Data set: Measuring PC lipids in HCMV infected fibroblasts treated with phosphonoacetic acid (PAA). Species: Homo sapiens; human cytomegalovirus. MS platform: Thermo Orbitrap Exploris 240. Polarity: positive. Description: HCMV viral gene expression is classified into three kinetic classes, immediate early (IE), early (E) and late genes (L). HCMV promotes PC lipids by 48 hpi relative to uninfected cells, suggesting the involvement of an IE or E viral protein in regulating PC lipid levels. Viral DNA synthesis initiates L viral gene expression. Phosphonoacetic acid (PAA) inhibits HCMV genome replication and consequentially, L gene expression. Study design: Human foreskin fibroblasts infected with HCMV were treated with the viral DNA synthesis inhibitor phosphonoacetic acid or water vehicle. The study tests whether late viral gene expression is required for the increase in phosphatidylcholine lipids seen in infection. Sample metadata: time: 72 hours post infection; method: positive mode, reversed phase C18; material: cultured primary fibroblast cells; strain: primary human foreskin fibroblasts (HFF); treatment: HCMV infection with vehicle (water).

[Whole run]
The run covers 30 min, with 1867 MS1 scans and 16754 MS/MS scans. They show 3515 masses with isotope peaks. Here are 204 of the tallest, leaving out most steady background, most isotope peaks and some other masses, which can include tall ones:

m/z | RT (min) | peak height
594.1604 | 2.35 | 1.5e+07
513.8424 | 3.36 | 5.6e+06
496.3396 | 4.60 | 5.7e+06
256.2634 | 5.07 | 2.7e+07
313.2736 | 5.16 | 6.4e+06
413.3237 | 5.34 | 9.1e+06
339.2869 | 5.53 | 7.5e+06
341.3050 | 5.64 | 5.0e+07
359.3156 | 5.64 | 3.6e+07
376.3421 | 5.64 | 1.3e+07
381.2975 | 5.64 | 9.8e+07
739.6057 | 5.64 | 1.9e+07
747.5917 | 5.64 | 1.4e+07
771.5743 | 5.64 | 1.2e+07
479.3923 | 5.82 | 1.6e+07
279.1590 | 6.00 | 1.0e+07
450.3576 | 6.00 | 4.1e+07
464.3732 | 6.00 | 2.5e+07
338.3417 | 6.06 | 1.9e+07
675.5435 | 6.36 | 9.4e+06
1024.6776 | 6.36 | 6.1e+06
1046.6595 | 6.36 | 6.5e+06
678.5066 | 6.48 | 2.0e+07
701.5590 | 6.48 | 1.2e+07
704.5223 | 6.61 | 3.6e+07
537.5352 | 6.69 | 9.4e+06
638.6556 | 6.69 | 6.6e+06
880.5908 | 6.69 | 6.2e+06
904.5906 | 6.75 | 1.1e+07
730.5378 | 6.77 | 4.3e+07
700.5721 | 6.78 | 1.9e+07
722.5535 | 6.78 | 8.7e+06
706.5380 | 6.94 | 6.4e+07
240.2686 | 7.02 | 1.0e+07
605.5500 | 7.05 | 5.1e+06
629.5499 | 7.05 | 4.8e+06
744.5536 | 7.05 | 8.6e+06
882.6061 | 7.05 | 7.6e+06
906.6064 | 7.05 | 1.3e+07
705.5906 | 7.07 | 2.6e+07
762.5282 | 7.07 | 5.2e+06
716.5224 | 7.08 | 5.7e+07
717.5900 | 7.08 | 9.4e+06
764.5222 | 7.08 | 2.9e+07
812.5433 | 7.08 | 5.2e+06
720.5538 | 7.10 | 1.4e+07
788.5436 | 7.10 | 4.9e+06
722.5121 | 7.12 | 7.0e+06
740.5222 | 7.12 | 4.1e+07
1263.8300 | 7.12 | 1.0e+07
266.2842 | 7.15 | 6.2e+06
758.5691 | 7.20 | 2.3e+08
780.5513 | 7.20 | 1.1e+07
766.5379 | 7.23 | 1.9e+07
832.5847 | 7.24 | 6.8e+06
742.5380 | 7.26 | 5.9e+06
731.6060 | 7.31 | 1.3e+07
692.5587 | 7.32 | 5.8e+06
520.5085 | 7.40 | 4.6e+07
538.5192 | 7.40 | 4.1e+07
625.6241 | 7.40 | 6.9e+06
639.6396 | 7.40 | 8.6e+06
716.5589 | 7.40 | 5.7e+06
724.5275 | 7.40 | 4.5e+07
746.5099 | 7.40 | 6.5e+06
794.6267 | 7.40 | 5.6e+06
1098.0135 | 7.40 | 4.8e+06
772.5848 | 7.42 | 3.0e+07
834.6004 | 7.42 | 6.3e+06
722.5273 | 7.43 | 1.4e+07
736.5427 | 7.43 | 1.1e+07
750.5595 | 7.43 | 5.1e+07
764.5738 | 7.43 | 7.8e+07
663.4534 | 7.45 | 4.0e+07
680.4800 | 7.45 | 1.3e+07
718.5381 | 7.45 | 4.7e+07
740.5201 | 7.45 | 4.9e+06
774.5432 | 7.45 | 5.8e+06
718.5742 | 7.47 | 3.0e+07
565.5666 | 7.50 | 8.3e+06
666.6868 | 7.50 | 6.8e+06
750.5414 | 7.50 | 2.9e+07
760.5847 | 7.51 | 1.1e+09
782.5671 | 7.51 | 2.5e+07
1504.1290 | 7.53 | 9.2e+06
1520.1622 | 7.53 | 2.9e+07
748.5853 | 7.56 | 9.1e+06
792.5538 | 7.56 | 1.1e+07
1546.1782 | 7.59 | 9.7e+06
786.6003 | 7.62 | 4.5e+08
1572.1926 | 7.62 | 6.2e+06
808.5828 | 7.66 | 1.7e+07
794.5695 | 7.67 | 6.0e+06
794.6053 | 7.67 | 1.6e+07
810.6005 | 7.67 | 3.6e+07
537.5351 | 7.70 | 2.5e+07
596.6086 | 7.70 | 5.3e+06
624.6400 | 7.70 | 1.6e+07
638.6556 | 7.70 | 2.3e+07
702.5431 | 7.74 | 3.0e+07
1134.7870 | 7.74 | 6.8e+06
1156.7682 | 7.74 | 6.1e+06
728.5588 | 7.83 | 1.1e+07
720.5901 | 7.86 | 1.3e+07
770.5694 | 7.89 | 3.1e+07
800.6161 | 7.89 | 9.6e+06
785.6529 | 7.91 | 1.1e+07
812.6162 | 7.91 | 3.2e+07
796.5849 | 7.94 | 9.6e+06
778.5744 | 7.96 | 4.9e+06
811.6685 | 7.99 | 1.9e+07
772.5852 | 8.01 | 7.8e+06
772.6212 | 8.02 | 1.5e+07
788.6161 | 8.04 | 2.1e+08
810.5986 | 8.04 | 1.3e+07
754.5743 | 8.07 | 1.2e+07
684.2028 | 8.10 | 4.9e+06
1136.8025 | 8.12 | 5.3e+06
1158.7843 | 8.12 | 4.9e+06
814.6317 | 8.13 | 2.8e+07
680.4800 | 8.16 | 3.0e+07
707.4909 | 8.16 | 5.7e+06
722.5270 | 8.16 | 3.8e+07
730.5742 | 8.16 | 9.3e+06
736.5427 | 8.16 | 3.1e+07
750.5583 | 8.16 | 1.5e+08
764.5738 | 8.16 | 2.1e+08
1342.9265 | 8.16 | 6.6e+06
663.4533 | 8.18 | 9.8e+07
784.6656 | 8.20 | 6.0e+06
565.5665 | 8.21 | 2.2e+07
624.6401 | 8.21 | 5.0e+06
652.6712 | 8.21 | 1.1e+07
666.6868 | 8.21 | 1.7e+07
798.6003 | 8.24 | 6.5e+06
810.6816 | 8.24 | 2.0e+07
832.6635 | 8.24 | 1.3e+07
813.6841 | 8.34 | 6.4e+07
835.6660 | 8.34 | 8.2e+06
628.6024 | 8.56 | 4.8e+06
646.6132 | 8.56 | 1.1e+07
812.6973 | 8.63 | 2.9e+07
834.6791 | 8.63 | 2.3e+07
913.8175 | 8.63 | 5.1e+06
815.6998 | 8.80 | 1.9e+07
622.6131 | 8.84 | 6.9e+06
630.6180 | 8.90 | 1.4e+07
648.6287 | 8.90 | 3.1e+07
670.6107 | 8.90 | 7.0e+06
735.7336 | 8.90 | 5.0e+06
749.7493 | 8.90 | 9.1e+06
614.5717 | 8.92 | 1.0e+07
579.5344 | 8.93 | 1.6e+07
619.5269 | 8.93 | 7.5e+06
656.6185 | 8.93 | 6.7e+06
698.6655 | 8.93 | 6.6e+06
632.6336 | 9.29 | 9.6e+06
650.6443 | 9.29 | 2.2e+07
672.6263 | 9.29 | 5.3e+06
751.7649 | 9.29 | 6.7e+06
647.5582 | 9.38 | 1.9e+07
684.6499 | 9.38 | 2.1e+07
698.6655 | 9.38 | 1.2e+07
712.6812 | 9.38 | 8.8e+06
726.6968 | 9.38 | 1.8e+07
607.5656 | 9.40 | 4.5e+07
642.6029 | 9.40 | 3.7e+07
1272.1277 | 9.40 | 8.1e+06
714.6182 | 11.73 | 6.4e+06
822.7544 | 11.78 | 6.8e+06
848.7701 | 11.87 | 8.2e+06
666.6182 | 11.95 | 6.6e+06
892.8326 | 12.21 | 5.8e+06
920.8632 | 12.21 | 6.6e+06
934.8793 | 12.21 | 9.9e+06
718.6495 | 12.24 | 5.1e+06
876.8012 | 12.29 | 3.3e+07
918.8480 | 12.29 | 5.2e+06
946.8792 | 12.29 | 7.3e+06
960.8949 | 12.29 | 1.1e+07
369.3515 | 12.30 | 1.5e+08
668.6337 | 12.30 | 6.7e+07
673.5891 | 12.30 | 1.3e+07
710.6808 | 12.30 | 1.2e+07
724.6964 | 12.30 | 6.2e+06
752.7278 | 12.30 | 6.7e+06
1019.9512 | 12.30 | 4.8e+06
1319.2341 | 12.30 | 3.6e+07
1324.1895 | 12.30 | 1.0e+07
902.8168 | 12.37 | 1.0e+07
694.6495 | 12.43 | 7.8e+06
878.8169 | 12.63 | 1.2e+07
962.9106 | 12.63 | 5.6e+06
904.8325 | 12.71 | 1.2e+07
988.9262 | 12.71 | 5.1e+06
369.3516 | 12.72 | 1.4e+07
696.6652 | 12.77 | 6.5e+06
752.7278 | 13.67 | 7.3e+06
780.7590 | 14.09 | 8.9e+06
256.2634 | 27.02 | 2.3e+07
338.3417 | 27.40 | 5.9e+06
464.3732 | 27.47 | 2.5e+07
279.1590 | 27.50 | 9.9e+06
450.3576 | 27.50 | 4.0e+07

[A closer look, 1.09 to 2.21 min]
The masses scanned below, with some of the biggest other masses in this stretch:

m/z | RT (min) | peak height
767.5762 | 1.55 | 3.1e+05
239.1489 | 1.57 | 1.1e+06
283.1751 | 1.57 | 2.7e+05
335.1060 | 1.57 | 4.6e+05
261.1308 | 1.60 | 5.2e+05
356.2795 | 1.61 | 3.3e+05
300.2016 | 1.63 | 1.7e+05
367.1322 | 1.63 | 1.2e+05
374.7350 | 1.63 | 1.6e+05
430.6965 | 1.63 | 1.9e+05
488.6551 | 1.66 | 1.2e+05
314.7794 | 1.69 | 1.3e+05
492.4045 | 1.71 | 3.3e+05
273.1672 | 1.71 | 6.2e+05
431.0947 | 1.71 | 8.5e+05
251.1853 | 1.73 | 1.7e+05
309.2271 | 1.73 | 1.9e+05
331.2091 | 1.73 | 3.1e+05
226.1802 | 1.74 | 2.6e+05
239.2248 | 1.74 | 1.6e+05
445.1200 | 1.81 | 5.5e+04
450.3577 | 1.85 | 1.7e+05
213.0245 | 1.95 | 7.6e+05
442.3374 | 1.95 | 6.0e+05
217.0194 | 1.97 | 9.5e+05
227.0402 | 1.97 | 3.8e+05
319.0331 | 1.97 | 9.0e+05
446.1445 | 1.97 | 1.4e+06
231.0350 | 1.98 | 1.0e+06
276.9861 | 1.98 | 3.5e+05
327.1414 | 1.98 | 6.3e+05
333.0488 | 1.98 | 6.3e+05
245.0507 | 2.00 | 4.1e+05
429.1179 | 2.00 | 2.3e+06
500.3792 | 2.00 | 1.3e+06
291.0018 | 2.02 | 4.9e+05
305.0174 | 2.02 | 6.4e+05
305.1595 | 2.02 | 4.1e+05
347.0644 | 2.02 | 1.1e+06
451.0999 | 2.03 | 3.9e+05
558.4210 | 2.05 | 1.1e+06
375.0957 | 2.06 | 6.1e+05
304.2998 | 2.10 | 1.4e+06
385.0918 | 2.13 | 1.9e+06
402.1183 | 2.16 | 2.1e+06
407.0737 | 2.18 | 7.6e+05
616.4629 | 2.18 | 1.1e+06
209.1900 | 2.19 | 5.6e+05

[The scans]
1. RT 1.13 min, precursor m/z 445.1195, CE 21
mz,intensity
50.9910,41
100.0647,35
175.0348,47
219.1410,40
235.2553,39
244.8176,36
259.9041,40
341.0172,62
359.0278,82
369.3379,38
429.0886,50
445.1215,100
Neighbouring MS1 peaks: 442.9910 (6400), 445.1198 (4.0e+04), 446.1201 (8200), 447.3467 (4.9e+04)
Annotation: Reads as siloxane background ion. A better scan would help confirm this.

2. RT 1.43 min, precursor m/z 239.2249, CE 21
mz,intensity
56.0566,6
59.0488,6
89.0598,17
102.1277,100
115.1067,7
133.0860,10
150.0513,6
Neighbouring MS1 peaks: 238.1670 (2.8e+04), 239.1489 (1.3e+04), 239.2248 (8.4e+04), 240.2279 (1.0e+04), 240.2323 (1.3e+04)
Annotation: Not annotated.

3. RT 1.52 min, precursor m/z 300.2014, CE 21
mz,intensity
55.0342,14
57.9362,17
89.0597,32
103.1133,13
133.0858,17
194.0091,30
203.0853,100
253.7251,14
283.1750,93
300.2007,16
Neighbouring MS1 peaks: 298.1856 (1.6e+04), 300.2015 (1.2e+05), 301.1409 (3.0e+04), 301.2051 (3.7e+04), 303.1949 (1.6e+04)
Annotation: The ion is C12H30NO7+. A better scan would help confirm this. Much of the strong signal is not assigned to this ion.

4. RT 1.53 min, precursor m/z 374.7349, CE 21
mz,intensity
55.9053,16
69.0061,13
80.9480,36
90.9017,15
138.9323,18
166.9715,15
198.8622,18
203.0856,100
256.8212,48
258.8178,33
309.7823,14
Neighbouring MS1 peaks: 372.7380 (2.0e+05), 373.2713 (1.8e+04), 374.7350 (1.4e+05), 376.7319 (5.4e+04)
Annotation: Reads as inorganic or metal-containing ion.

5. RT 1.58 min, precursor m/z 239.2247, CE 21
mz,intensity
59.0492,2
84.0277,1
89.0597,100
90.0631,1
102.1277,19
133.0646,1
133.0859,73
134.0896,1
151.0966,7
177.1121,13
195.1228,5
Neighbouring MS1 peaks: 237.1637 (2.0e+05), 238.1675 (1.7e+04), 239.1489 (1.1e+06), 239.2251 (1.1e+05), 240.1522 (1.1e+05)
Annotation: Unknown. The spectrum may be mixed.

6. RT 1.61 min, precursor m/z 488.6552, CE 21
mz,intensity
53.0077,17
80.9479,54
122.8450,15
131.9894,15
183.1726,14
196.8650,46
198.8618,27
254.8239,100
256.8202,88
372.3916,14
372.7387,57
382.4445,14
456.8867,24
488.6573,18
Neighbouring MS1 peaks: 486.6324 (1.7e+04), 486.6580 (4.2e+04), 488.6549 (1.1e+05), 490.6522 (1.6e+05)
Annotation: Reads as inorganic or metal-containing ion.

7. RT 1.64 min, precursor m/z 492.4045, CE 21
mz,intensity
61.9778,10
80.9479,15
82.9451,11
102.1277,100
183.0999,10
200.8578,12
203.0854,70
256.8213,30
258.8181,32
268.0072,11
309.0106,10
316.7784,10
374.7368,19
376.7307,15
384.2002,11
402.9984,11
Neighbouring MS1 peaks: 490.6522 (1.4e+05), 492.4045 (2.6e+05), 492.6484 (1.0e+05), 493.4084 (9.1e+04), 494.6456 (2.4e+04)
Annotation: Tentative composition C30H54NO4+. A better scan would help confirm this.

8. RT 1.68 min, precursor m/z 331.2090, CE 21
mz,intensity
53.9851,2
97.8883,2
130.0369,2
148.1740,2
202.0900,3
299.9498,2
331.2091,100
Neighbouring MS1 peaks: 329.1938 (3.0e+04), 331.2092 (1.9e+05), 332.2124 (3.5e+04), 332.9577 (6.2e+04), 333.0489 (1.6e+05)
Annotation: The ion is C15H32NaO6+. This ion alone may not settle the call.

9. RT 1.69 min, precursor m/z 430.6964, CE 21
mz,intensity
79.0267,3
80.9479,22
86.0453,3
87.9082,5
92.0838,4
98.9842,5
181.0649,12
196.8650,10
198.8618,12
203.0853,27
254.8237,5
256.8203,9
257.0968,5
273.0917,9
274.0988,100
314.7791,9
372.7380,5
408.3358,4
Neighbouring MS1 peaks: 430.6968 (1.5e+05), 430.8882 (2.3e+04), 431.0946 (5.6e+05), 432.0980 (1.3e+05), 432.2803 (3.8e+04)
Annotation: Reads as inorganic or metal-containing ion. A better scan would help confirm this. The spectrum may be mixed.

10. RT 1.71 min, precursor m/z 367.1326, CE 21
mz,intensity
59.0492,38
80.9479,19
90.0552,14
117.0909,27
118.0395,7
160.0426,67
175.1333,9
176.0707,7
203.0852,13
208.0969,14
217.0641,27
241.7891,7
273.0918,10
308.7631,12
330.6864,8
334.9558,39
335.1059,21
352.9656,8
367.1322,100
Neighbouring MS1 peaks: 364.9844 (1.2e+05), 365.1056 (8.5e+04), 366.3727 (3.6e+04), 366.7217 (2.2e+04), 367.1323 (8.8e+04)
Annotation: Ion C17H23N2O5S+, likely [M+H]+ of C17H22N2O5S; structure open.
Peaks: 367.1322: C17H23N2O5S+ precursor; 335.1059: C16H19N2O4S+ (CH4O lost); 208.0969: C11H14NO3+ (C6H9NO2S lost); 176.0707: C10H10NO2+ (C7H13NO3S lost); 175.1333: C9H19O3+ (C8H4N2O2S lost); 160.0426: C6H10NO2S+; 117.0909: C6H13O2+; 90.0552: C3H8NO2+; 59.0492: C3H7O+

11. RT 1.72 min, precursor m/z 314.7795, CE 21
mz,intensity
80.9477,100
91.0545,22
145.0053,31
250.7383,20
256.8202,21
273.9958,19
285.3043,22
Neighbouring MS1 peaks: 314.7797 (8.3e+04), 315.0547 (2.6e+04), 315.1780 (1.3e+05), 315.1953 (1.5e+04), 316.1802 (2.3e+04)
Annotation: Reads as inorganic or metal-containing ion. A better scan would help confirm this. The spectrum may be mixed.

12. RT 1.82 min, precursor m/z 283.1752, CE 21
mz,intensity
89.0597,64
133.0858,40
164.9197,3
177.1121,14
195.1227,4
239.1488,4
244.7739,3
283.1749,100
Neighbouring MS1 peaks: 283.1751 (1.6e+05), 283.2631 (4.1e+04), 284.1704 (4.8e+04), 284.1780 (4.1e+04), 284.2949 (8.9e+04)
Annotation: This mass peaks at the same time as that of scan 3, which has this ion among its fragments, so it may be a piece broken off in the ion source. Going by this scan only: Hexaethylene glycol, C12H26O7, [M+H]+, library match (level 2). SMILES OCCOCCOCCOCCOCCOCCO.
Peaks: 283.1749: C12H27O7+ precursor; 239.1488: C10H23O6+ (C2H4O lost); 195.1227: C8H19O5+ (piece *OCCOCCOCCOCCO); 177.1121: C8H17O4+ (piece *CCOCCOCCOCCO); 133.0858: C6H13O3+ (piece *CCOCCOCCO); 89.0597: C4H9O2+ (piece *CCOCCO)

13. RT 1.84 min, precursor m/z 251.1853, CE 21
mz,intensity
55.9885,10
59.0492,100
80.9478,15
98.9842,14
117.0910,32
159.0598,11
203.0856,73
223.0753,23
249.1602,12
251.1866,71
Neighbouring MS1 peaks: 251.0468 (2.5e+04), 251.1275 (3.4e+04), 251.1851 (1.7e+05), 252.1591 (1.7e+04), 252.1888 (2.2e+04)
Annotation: Ion C12H27O5+, likely [M+H]+ of C12H26O5; structure open.

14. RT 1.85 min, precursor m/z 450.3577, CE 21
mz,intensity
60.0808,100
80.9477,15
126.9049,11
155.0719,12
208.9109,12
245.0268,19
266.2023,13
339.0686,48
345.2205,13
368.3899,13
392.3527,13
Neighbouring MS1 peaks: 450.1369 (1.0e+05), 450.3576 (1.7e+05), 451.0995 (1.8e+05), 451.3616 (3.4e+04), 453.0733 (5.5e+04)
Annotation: Tentative composition C27H48NO4+. A better scan would help confirm this.

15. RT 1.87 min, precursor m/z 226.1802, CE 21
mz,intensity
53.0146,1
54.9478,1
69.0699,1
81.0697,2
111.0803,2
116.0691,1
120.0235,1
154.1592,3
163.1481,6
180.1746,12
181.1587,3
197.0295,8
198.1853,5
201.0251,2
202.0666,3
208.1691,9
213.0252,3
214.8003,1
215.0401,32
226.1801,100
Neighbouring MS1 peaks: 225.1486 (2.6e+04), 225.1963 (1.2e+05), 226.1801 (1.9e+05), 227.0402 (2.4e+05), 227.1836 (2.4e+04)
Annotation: Tentative composition C13H24NO2+. This spectrum alone may not be enough to confirm it.

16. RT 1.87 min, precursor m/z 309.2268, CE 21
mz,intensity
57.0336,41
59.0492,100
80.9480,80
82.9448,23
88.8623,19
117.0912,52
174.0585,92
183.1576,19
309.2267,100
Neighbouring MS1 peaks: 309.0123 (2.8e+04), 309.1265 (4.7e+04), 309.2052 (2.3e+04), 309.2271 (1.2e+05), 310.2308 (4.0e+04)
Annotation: Ion C15H33O6+, likely [M+H]+ of C15H32O6; structure open.

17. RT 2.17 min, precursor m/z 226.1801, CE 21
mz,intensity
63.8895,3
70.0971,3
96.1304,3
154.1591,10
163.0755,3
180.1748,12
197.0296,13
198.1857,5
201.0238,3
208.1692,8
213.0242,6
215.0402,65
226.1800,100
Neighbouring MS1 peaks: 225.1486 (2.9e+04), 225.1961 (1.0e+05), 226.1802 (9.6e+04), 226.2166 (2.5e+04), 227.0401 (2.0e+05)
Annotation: Tentative composition C13H24NO2+. This spectrum alone may not be enough to confirm it.

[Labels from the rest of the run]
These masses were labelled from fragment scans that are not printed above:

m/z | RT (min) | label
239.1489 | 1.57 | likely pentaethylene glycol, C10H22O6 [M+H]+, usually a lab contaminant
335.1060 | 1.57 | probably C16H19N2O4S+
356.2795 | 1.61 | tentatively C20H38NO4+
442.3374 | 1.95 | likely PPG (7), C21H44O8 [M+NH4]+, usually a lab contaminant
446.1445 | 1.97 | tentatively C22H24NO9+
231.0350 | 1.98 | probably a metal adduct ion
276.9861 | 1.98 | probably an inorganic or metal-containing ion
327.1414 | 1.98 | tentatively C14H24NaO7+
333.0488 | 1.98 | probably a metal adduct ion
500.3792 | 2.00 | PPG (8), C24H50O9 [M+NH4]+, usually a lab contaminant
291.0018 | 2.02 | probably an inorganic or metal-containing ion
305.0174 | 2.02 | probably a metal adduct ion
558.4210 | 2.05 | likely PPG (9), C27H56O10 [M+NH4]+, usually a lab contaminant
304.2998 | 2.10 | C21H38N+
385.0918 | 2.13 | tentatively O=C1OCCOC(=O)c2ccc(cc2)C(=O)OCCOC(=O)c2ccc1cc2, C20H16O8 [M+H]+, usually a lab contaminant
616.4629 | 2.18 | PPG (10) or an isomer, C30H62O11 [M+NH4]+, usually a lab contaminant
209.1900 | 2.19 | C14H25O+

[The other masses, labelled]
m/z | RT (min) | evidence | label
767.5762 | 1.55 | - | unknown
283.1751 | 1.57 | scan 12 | putatively Hexaethylene glycol, C12H26O7 [M+H]+, usually a lab contaminant
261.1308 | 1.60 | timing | probably [M+Na]+ of the molecule that gives 239.1489 (likely pentaethylene glycol), usually a lab contaminant
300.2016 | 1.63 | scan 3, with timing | probably [M+NH4]+ of the molecule that gives 283.1751 (putatively Hexaethylene glycol), usually a lab contaminant
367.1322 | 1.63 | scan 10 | probably C17H22N2O5S [M+H]+
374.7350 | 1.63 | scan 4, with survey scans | probably an isotope peak of 372.7379
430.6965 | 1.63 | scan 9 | probably an inorganic or metal-containing ion
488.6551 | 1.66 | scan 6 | probably an inorganic or metal-containing ion
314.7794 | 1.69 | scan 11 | probably an inorganic or metal-containing ion
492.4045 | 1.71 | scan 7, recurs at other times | tentatively C30H54NO4+ (perhaps background, or a peak's tail)
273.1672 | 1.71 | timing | probably [M+Na]+ of the molecule that gives 251.1853 (C12H26O5)
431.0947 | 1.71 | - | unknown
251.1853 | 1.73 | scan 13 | probably C12H26O5 [M+H]+
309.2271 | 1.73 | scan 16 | probably C15H32O6 [M+H]+
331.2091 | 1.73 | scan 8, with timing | probably [M+Na]+ of the molecule that gives 309.2271 (C15H32O6)
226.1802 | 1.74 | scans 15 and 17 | tentatively C13H24NO2+
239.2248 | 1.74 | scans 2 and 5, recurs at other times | unknown (perhaps background, or a peak's tail)
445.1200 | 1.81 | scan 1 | probably a siloxane background ion
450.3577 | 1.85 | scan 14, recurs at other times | tentatively C27H48NO4+ (perhaps background, or a peak's tail)
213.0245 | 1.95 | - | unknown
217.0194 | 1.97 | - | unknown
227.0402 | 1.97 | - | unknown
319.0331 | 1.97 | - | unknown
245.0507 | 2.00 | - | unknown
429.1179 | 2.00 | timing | probably [M+H]+ of the molecule that gives 446.1445 (tentatively C22H20O9)
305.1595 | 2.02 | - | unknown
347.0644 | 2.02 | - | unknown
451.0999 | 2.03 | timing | probably [M+Na]+ of the molecule that gives 446.1445 (tentatively C22H20O9)
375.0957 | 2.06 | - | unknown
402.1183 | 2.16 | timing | probably [M+NH4]+ of the molecule that gives 385.0918 (C20H16O8), usually a lab contaminant
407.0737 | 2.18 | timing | probably [M+Na]+ of the molecule that gives 385.0918 (C20H16O8), usually a lab contaminant

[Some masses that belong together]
- At 1.57 min, 2 masses probably come from one molecule, putatively Hexaethylene glycol (C12H26O7), usually a lab contaminant: 283.1751 [M+H]+ and 300.2016 [M+NH4]+.
- At 1.57 min, 2 masses probably come from one molecule, likely pentaethylene glycol (C10H22O6), usually a lab contaminant: 239.1489 [M+H]+ and 261.1308 [M+Na]+.
- At 1.73 min, 2 masses probably come from one molecule, C15H32O6: 309.2271 [M+H]+ and 331.2091 [M+Na]+.
- At 1.73 min, 2 masses probably come from one molecule, C12H26O5: 251.1853 [M+H]+ and 273.1672 [M+Na]+.
- At 1.97 min, 3 masses probably come from one molecule, C22H20O9: 446.1445 [M+NH4]+, 429.1179 [M+H]+ and 451.0999 [M+Na]+.
- At 2.13 min, 3 masses probably come from one molecule, tentatively O=C1OCCOC(=O)c2ccc(cc2)C(=O)OCCOC(=O)c2ccc1cc2 (C20H16O8), usually a lab contaminant: 385.0918 [M+H]+, 407.0737 [M+Na]+ and 402.1183 [M+NH4]+.